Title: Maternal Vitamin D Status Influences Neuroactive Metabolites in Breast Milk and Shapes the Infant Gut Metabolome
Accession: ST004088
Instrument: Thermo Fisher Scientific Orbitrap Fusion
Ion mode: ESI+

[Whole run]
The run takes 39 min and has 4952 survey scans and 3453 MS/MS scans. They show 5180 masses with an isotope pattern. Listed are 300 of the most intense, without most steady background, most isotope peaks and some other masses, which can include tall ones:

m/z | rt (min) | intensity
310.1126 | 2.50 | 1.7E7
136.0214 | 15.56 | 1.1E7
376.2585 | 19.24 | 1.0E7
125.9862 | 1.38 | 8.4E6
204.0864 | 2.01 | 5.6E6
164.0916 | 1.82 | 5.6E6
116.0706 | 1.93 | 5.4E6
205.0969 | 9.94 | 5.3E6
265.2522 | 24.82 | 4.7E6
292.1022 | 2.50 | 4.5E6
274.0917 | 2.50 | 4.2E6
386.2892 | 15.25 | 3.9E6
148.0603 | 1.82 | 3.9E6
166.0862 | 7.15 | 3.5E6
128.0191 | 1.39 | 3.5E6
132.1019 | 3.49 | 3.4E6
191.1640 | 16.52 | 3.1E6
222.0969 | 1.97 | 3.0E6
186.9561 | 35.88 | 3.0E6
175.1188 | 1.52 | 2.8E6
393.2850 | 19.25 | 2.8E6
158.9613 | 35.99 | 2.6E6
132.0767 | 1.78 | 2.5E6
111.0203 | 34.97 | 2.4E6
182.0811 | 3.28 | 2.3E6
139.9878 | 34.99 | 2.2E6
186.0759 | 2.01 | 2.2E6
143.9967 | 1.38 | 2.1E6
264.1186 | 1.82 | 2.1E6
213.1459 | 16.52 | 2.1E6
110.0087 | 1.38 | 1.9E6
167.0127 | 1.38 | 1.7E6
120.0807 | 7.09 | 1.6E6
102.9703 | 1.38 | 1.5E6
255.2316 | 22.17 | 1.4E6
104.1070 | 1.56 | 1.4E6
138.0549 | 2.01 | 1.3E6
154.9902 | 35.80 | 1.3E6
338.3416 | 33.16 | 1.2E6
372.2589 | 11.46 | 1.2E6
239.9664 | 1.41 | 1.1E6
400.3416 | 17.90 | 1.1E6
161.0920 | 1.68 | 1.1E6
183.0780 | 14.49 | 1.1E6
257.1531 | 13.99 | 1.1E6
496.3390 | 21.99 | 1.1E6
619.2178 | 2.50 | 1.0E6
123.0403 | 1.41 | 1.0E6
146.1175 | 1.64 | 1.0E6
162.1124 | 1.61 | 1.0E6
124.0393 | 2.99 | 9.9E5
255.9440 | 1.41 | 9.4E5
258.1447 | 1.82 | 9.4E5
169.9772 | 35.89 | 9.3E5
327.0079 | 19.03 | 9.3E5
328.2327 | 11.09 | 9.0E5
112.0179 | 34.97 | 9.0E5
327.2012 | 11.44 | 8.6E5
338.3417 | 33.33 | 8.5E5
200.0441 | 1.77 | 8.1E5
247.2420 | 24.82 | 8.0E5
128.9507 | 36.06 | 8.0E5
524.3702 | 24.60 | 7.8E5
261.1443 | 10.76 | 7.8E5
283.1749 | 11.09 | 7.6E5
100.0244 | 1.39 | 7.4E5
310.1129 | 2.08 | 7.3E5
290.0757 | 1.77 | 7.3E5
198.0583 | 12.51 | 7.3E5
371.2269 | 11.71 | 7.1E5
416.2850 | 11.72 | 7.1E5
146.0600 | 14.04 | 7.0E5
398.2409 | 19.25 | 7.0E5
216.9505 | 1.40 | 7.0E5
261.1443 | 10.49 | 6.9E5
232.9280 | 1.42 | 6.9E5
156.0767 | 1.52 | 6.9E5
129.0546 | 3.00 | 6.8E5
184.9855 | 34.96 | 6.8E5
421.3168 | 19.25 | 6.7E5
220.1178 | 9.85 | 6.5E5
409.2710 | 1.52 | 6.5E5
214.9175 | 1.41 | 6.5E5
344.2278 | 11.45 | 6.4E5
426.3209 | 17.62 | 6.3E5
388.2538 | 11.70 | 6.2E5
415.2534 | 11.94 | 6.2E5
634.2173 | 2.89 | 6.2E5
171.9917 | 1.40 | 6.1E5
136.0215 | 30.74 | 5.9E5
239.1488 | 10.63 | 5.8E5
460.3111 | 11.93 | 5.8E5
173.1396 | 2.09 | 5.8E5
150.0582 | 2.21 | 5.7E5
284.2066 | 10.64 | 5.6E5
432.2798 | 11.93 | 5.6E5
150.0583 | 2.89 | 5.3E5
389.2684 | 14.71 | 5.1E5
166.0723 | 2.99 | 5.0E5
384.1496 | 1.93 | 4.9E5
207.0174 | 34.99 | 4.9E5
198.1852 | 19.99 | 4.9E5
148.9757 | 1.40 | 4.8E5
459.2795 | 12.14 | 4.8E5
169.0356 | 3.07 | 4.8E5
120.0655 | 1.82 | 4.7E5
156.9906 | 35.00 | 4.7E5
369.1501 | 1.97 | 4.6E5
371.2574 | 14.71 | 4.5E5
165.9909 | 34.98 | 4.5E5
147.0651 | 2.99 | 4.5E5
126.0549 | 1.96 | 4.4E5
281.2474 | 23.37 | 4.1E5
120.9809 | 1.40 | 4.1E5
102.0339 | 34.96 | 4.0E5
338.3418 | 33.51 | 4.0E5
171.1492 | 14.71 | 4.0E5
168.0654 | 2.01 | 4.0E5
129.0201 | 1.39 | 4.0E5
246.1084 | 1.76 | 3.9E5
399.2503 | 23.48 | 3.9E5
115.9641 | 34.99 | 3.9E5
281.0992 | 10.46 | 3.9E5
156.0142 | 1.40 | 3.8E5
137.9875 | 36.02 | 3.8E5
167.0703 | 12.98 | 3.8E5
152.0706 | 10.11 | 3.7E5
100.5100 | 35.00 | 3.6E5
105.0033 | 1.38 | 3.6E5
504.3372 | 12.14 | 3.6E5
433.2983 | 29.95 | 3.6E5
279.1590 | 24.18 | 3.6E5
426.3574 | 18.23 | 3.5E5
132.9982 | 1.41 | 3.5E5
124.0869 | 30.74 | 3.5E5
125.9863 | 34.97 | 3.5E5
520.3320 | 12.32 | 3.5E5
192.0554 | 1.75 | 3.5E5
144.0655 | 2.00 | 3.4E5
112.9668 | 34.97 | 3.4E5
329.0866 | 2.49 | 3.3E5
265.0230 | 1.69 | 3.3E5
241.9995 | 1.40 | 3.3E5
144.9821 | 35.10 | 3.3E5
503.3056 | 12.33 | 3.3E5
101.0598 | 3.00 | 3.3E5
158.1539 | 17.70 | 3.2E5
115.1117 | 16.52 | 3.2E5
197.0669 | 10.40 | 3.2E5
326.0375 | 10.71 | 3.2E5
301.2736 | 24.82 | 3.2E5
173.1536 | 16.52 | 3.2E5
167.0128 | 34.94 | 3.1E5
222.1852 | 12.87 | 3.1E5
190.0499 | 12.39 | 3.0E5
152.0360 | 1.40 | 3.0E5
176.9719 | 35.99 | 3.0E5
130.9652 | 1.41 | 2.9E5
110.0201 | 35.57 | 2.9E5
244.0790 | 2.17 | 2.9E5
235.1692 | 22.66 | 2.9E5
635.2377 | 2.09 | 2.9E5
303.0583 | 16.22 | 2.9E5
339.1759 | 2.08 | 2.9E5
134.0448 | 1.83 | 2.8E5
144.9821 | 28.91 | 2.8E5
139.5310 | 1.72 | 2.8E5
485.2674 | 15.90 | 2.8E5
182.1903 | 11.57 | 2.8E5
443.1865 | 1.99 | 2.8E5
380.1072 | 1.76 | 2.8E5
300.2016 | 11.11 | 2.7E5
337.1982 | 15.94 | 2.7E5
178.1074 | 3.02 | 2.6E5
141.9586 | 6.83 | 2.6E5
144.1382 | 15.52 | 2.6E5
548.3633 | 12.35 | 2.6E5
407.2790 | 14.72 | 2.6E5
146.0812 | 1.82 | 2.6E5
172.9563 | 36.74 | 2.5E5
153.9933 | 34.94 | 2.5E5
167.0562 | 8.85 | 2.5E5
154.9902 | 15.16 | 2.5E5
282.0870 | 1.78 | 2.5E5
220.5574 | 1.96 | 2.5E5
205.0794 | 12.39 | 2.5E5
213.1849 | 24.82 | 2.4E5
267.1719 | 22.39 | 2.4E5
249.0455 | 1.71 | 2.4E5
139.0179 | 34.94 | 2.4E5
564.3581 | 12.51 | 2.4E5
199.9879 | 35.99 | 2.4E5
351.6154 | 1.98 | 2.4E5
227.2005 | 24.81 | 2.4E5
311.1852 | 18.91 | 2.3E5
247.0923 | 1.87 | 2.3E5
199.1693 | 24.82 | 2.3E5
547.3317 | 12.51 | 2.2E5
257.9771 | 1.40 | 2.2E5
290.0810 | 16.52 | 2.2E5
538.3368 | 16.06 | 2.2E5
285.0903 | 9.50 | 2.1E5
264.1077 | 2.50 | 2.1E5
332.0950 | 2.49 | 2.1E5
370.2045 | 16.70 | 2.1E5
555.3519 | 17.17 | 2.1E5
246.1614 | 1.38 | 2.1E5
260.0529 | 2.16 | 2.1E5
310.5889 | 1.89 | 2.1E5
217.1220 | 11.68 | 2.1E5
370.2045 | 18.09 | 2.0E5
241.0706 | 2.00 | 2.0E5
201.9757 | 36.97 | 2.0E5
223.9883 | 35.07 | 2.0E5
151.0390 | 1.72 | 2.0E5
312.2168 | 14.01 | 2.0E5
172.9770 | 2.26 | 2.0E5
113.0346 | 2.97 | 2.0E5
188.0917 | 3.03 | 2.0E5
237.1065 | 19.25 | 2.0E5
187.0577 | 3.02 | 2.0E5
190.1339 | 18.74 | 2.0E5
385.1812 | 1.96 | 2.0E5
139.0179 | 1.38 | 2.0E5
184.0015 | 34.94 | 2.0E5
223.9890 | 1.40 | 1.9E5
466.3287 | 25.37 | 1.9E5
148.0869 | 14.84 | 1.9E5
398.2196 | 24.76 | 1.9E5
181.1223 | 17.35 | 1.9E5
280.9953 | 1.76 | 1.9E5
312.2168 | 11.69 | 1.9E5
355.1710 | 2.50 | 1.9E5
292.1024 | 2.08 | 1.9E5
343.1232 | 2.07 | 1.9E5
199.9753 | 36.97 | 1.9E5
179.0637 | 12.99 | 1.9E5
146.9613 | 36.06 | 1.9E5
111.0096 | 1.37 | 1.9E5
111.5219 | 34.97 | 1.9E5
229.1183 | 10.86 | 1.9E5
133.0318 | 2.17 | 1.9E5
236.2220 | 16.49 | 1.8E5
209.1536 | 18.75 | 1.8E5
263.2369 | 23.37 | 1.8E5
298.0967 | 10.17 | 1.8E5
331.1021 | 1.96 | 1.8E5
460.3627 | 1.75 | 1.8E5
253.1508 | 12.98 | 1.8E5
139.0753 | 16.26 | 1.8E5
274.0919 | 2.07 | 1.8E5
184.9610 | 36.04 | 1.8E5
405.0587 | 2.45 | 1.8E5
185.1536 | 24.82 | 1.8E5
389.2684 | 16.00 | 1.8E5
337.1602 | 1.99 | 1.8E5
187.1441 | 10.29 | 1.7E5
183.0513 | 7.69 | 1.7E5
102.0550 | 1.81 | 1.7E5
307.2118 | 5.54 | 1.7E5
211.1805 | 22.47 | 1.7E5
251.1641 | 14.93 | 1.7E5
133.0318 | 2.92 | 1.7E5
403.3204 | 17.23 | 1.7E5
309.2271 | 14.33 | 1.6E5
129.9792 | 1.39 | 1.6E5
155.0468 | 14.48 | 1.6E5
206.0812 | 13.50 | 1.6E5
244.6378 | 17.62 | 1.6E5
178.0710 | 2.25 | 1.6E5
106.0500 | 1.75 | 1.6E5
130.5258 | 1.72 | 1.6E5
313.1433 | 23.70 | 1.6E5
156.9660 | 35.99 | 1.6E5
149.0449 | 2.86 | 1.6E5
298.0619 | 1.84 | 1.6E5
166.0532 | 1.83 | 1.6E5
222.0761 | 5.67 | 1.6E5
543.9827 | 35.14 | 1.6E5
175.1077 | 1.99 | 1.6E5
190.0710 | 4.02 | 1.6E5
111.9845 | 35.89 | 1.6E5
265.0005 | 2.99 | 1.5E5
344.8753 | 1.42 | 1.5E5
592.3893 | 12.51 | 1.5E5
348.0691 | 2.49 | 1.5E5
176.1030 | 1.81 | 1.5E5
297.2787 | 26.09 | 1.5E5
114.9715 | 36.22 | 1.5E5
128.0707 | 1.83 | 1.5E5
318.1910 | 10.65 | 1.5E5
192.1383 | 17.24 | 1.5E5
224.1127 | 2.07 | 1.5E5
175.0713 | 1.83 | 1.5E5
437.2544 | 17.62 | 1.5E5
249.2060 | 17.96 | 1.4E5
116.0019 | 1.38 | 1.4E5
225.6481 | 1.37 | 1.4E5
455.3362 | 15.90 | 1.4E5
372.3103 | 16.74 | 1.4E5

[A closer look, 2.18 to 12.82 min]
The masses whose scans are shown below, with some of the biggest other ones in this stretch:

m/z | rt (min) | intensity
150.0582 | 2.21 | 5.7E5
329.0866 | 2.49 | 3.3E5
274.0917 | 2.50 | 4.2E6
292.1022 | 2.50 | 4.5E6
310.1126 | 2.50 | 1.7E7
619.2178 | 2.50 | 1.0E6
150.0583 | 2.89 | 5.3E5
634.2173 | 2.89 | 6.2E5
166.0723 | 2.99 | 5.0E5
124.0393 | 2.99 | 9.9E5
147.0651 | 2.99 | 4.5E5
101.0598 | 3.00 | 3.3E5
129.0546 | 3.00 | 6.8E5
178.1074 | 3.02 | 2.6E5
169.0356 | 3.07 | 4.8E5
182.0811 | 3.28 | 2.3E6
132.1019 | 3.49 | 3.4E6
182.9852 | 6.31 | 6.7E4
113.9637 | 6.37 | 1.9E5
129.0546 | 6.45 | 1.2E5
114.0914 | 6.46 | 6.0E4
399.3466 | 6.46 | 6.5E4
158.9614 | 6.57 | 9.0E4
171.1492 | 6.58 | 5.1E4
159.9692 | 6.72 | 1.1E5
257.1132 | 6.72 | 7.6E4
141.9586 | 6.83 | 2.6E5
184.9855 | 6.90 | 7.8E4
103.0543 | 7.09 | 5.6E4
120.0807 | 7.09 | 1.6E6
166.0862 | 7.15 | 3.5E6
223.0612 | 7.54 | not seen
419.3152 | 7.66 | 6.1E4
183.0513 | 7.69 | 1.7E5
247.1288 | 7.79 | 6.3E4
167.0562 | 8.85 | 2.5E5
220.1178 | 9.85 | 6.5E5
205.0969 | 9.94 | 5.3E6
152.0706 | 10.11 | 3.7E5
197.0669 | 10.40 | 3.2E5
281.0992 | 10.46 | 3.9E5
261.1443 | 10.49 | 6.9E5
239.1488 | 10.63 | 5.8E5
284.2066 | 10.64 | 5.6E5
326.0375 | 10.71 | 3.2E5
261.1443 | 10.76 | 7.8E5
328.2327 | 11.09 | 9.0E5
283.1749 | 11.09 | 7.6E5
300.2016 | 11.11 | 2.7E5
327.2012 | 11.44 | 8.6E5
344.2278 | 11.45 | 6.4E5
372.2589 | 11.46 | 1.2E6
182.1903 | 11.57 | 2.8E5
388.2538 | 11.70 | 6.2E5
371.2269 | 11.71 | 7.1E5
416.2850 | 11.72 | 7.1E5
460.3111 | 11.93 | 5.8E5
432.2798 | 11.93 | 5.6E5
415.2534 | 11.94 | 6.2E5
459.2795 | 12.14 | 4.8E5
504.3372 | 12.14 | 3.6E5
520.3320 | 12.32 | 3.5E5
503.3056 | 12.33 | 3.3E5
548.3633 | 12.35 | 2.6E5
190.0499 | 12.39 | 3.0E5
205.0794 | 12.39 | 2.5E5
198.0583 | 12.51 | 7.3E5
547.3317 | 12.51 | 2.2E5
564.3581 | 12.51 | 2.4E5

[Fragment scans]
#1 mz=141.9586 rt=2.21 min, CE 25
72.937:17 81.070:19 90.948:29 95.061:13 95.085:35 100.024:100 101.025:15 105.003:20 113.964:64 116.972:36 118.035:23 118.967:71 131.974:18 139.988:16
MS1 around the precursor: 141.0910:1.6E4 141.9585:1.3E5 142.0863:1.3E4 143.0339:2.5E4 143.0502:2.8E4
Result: Likely inorganic or metal-containing ion. This scan alone may not settle the call. (p = 0.78)

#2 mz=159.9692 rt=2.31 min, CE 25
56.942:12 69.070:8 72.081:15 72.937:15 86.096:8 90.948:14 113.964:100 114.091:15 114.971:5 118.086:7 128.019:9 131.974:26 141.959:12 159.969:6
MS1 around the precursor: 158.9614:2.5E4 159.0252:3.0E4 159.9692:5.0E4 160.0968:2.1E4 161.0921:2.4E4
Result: Likely inorganic or metal-containing ion. (p = 0.80) The spectrum may be mixed.

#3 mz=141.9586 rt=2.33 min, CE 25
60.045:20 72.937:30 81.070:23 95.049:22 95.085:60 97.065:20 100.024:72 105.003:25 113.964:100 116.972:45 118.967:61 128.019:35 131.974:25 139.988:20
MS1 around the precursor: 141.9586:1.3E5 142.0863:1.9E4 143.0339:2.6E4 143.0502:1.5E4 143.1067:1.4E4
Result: Likely inorganic or metal-containing ion. (p = 0.80)

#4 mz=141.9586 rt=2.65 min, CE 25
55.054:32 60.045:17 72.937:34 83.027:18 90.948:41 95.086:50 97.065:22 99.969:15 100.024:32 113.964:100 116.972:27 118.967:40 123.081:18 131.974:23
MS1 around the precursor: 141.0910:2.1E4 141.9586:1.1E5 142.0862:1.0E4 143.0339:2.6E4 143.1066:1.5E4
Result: Likely inorganic or metal-containing ion. (p = 0.80)

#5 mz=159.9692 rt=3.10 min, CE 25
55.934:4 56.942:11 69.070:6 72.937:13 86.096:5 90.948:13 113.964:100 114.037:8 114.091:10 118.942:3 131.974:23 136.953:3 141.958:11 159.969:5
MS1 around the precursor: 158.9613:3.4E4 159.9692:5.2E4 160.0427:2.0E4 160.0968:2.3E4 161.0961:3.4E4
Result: Likely inorganic or metal-containing ion. (p = 0.80)

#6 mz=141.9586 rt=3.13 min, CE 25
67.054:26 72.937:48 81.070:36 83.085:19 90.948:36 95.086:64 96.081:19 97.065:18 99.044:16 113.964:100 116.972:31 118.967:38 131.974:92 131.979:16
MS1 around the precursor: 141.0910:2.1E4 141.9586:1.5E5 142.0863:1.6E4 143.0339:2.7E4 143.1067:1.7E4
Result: Likely inorganic or metal-containing ion. (p = 0.80)

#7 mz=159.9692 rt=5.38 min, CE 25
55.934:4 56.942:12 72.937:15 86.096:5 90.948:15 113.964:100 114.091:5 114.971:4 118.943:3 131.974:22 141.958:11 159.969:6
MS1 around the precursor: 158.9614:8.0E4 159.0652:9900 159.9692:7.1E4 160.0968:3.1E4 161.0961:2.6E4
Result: Likely inorganic or metal-containing ion. (p = 0.80)

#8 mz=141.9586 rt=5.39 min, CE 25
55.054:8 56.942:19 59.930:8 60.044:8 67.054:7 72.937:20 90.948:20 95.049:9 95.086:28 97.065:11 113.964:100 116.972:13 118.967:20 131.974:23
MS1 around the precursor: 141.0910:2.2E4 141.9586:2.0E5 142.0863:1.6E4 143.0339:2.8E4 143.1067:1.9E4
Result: Likely inorganic or metal-containing ion. (p = 0.80)

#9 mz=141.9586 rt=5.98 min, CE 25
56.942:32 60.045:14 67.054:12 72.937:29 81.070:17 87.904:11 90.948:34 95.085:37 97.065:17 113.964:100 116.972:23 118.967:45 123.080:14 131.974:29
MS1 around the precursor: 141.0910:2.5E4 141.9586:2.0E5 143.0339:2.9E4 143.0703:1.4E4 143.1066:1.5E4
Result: Likely inorganic or metal-containing ion. (p = 0.80)

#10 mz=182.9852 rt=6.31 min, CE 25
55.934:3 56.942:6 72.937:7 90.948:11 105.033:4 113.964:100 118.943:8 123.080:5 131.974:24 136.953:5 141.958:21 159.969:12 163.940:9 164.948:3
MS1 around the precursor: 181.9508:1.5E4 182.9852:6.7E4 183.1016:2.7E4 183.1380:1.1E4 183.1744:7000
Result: Likely inorganic or metal-containing ion. (p = 0.80)

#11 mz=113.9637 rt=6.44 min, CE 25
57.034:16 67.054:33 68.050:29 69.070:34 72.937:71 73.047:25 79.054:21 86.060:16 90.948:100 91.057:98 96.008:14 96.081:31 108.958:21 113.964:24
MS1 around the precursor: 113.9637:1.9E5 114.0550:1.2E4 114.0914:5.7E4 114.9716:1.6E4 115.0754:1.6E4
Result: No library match. Formula: undetermined.

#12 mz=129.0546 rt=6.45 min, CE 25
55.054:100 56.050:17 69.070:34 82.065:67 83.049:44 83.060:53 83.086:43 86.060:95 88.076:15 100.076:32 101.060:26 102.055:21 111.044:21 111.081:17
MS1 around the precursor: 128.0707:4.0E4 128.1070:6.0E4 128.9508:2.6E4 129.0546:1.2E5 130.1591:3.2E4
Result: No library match. Formula: undetermined. Precursor loses H2O to 111.044, CO to 101.060, CH2O2 to 83.049, C2H2O3 to 55.054. Low-mass fragments fit 111.044 C6H7O2+, 101.060 C5H9O2+, 83.060 C4H7N2+, 83.049 C5H7O+, 69.070 C5H9+, 56.050 C3H6N+, 55.054 C4H7+.

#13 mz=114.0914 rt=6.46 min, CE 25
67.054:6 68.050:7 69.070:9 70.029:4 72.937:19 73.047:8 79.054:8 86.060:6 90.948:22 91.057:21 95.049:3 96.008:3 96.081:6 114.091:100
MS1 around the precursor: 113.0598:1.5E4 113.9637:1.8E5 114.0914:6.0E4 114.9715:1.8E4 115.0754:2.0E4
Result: Likely formula C6H11NO ([M+H]+, ion C6H12NO+). The spectrum may be mixed.

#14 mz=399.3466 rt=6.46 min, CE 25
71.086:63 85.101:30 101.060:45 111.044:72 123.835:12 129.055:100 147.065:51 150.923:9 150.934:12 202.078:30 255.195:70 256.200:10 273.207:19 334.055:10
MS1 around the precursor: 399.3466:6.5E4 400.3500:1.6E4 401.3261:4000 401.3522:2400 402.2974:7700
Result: Likely formula C24H46O4 ([M+H]+, ion C24H47O4+). (p = 0.98). Likely class: Fatty Acyls.
Peaks: 71.086: C5H11+; 85.101: C6H13+; 101.060: C5H9O2+; 111.044: C6H7O2+; 129.055: C6H9O3+; 147.065: C6H11O4+; 255.195: C15H27O3+; 273.207: C15H29O4+
Candidates for C24H46O4 [M+H]+, with the chance of each: bis(7-methyloctyl) hexanedioate, CC(C)CCCCCCOC(=O)CCCCC(=O)OCCCCCCC(C)C, p=0.21; bis(3,5,5-trimethylhexyl) hexanedioate, CC(CCOC(=O)CCCCC(=O)OCCC(C)CC(C)(C)C)CC(C)(C)C, p=0.05; not listed, p=0.74

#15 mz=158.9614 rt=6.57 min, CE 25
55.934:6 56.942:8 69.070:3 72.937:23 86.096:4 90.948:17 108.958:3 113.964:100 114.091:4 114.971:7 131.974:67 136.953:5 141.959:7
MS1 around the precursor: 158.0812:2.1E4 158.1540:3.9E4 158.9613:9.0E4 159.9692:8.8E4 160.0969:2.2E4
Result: Likely salt cluster ion. (p = 0.80)

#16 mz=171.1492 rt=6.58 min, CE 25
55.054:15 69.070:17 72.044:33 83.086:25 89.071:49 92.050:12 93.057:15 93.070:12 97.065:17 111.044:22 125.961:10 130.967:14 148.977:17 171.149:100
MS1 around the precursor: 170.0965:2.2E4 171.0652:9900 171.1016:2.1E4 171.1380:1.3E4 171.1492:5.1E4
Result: Ion formula probably C9H19N2O+. (p = 0.80) The spectrum may be mixed.
Peaks: 55.054: C4H7+; 69.070: C5H9+; 72.044: C3H6NO+; 83.086: C6H11+; 89.071: C3H9N2O+; 92.050: C6H6N+; 93.057: C6H7N+•; 93.070: C7H9+; 97.065: C6H9O+; 171.149: precursor

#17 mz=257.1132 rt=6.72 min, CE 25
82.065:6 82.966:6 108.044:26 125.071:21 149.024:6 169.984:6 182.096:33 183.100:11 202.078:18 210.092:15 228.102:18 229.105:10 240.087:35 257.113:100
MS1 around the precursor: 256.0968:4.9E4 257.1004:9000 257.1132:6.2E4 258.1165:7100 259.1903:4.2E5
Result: [M+H]+ of C11H16N2O5; best candidate, uncertain: 1-(beta-Ribofuranosyl)-1,4-dihydronicotinamide, NC(=O)C1=CN(C2OC(CO)C(O)C2O)C=CC1.

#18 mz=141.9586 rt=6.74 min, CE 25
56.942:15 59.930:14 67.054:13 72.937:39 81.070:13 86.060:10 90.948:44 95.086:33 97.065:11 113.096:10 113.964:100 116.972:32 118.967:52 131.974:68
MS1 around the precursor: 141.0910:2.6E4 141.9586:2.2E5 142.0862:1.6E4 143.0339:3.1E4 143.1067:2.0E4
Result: Likely inorganic or metal-containing ion. (p = 0.80)

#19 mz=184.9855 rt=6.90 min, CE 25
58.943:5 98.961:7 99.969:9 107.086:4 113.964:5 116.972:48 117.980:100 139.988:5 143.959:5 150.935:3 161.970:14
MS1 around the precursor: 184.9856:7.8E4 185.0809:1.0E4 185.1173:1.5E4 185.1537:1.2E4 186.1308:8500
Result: Likely inorganic or metal-containing ion. (p = 0.80)

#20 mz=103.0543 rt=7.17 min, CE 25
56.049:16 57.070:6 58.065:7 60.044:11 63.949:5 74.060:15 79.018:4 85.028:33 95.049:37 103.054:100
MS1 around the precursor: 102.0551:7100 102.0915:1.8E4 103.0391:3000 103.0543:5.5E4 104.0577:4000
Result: Ion formula probably C8H7+. May be an in-source fragment.

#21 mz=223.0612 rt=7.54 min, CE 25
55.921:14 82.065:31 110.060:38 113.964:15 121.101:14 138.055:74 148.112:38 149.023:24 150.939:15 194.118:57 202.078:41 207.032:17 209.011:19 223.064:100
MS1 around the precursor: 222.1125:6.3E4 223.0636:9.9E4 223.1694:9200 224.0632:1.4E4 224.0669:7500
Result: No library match. Formula: undetermined.

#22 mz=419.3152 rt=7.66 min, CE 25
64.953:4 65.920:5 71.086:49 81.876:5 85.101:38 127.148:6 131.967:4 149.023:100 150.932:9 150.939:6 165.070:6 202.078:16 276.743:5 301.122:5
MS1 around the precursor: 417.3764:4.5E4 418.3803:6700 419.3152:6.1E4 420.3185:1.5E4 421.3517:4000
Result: Likely Diisononyl phthalate, CC(C)CCCCCCOC(=O)c1ccccc1C(=O)OCCCCCCC(C)C or a close isomer (C26H42O4, [M+H]+). (p = 0.81). Likely class: Benzene and substituted derivatives.
Peaks: 71.086: C5H11+; 85.101: C6H13+; 127.148: C9H19+; 149.023: C8H5O3+; 165.070: C13H9+
Candidates for C26H42O4 [M+H]+, with the chance of each: Diisononyl phthalate, CC(C)CCCCCCOC(=O)c1ccccc1C(=O)OCCCCCCC(C)C, p=0.20; Bis(3,5,5-trimethylhexyl) phthalate, CC(CCOC(=O)c1ccccc1C(=O)OCCC(C)CC(C)(C)C)CC(C)(C)C, p=0.09; bis(2,4-dimethylheptyl) benzene-1,2-dicarboxylate, CCCC(C)CC(C)COC(=O)c1ccccc1C(=O)OCC(C)CC(C)CCC, p=0.05; Dinonyl phthalate, CCCCCCCCCOC(=O)c1ccccc1C(=O)OCCCCCCCCC, p=0.04; not listed, p=0.62

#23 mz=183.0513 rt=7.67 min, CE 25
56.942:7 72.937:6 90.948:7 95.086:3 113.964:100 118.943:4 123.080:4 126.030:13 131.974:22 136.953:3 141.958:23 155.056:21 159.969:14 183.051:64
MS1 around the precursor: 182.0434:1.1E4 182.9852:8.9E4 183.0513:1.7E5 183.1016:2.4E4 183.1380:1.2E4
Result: Ion formula probably C6H7N4O3+. This scan alone may not settle the call. Much of the strong signal is not assigned to this ion.

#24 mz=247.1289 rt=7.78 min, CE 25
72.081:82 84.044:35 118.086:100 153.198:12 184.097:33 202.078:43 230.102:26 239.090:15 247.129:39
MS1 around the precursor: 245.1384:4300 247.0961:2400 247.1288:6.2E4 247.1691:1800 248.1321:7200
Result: [M+H]+ of C10H18N2O5; best candidate, uncertain: gamma-glutamylvaline, CC(C)C(NC(=O)CCC(N)C(=O)O)C(=O)O. (p = 0.56). Likely class: Carboxylic acids and derivatives.
Peaks: 72.081: C4H10N+; 84.044: C4H6NO+; 118.086: C5H12NO2+; 184.097: C9H14NO3+; 230.102: C10H16NO5+; 247.129: precursor
Candidates for C10H18N2O5 [M+H]+, with the chance of each: gamma-glutamylvaline, CC(C)C(NC(=O)CCC(N)C(=O)O)C(=O)O, p=0.56; 2-amino-5-[[(1S)-1-carboxybutyl]amino]-5-oxopentanoic acid, CCCC(NC(=O)CCC(N)C(=O)O)C(=O)O, p=0.04; not listed, p=0.40

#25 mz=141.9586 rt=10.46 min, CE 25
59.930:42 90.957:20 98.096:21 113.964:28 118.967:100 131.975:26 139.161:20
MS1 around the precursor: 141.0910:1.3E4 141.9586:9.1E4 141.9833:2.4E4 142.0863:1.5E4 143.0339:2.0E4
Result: Likely inorganic or metal-containing ion. (p = 0.65)

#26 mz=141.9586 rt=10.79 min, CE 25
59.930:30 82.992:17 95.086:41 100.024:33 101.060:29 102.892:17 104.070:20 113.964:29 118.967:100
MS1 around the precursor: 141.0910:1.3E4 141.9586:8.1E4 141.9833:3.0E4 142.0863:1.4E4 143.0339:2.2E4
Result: Likely inorganic or metal-containing ion. (p = 0.80)

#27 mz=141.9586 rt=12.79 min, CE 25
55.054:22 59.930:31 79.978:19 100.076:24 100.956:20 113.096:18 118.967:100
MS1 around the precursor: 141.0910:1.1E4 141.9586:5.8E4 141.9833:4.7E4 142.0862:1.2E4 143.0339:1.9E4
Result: Likely inorganic or metal-containing ion. This scan alone may not settle the call. (p = 0.78) The spectrum may be mixed.

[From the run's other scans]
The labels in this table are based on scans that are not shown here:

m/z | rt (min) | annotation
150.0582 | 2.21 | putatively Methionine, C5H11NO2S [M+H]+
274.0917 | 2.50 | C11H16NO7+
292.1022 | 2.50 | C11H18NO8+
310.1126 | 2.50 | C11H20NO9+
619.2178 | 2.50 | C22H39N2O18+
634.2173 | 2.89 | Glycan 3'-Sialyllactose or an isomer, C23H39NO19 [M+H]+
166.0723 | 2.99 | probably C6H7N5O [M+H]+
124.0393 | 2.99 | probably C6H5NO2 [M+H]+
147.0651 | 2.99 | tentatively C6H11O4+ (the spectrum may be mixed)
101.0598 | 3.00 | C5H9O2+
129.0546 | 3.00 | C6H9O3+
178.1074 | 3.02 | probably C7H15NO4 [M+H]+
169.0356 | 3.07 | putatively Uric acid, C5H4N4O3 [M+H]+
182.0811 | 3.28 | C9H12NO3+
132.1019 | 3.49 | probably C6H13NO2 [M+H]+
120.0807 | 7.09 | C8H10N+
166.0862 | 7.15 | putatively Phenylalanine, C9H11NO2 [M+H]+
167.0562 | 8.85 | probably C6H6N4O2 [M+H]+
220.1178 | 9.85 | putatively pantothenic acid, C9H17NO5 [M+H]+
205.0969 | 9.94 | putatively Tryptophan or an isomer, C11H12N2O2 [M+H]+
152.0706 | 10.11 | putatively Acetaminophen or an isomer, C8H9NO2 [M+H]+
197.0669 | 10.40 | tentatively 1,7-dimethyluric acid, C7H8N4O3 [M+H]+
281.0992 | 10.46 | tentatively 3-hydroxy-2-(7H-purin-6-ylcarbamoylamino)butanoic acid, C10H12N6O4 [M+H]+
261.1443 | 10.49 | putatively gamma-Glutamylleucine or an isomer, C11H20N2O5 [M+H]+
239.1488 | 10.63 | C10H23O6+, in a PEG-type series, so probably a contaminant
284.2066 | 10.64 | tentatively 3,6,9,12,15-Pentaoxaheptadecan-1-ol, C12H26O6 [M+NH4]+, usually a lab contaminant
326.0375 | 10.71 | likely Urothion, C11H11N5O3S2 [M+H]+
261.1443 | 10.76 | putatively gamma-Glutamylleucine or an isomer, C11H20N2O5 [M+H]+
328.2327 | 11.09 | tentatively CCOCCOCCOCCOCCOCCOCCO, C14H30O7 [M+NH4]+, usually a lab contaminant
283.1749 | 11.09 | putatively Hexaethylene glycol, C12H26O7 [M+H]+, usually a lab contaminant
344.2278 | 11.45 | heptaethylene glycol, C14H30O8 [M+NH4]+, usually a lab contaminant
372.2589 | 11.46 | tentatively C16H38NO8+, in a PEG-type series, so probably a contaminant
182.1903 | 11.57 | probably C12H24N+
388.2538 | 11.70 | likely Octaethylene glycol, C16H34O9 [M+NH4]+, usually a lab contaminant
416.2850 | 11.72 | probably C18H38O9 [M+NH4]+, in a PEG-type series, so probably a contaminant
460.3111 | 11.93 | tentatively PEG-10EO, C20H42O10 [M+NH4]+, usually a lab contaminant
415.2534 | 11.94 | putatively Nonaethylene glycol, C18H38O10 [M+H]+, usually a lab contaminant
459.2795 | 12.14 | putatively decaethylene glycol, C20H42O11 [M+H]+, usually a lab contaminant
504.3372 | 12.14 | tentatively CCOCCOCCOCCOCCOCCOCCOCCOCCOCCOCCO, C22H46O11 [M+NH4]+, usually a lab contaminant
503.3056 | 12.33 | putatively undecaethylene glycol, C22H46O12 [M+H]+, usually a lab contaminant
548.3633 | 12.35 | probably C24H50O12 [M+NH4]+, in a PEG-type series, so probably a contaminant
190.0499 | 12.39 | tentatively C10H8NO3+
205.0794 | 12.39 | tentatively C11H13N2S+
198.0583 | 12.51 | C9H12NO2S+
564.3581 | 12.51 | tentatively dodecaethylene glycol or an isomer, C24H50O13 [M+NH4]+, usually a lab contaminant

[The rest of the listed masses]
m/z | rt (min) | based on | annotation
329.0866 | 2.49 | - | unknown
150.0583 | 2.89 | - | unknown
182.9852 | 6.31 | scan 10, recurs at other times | probably an inorganic or metal-containing ion (perhaps background, or a peak's tail)
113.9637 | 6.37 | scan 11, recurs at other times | unknown (perhaps background, or a peak's tail)
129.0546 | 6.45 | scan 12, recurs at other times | unknown (perhaps background, or a peak's tail)
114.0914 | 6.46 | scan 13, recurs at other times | probably C6H11NO [M+H]+ (the spectrum may be mixed) (perhaps background, or a peak's tail)
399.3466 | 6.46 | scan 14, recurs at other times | probably C24H46O4 [M+H]+ (perhaps background, or a peak's tail)
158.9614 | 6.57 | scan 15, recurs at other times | probably a salt cluster ion (perhaps background, or a peak's tail)
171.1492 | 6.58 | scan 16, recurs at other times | tentatively C9H19N2O+ (the spectrum may be mixed) (perhaps background, or a peak's tail)
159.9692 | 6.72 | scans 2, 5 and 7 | probably an inorganic or metal-containing ion
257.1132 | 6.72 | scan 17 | tentatively 1-(beta-Ribofuranosyl)-1,4-dihydronicotinamide, C11H16N2O5 [M+H]+
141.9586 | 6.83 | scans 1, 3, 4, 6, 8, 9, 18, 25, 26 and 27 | probably an inorganic or metal-containing ion
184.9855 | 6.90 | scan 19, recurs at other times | probably an inorganic or metal-containing ion (perhaps background, or a peak's tail)
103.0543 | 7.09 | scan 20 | tentatively C8H7+
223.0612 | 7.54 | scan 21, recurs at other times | unknown (perhaps background, or a peak's tail)
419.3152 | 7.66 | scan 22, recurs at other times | likely Diisononyl phthalate or an isomer, C26H42O4 [M+H]+, usually a lab contaminant (perhaps background, or a peak's tail)
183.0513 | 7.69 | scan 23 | tentatively C6H7N4O3+ (the spectrum may be mixed)
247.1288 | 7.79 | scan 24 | tentatively gamma-glutamylvaline, C10H18N2O5 [M+H]+
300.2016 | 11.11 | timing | probably [M+NH4]+ of the molecule that gives 283.1749 (putatively Hexaethylene glycol), usually a lab contaminant
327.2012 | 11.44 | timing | probably [M+H]+ of the molecule that gives 344.2278 (heptaethylene glycol), usually a lab contaminant
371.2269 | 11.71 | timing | probably [M+H]+ of the molecule that gives 388.2538 (likely Octaethylene glycol), usually a lab contaminant
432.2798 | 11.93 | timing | probably [M+NH4]+ of the molecule that gives 415.2534 (putatively Nonaethylene glycol), usually a lab contaminant
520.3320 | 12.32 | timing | probably [M+NH4]+ of the molecule that gives 503.3056 (putatively undecaethylene glycol), usually a lab contaminant
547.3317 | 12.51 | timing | probably [M+H]+ of the molecule that gives 564.3581 (tentatively dodecaethylene glycol or an isomer), usually a lab contaminant

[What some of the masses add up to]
- At 11.09 min, 2 masses probably come from one molecule, putatively Hexaethylene glycol (C12H26O7), usually a lab contaminant: 283.1749 [M+H]+ and 300.2016 [M+NH4]+.
- At 11.45 min, 2 masses probably come from one molecule, heptaethylene glycol (C14H30O8), usually a lab contaminant: 344.2278 [M+NH4]+ and 327.2012 [M+H]+.
- At 11.70 min, 2 masses probably come from one molecule, likely Octaethylene glycol (C16H34O9), usually a lab contaminant: 388.2538 [M+NH4]+ and 371.2269 [M+H]+.
- At 11.94 min, 2 masses probably come from one molecule, putatively Nonaethylene glycol (C18H38O10), usually a lab contaminant: 415.2534 [M+H]+ and 432.2798 [M+NH4]+.
- At 12.33 min, 2 masses probably come from one molecule, putatively undecaethylene glycol (C22H46O12), usually a lab contaminant: 503.3056 [M+H]+ and 520.3320 [M+NH4]+.
- At 12.51 min, 2 masses probably come from one molecule, tentatively dodecaethylene glycol or an isomer (C24H50O13), usually a lab contaminant: 564.3581 [M+NH4]+ and 547.3317 [M+H]+.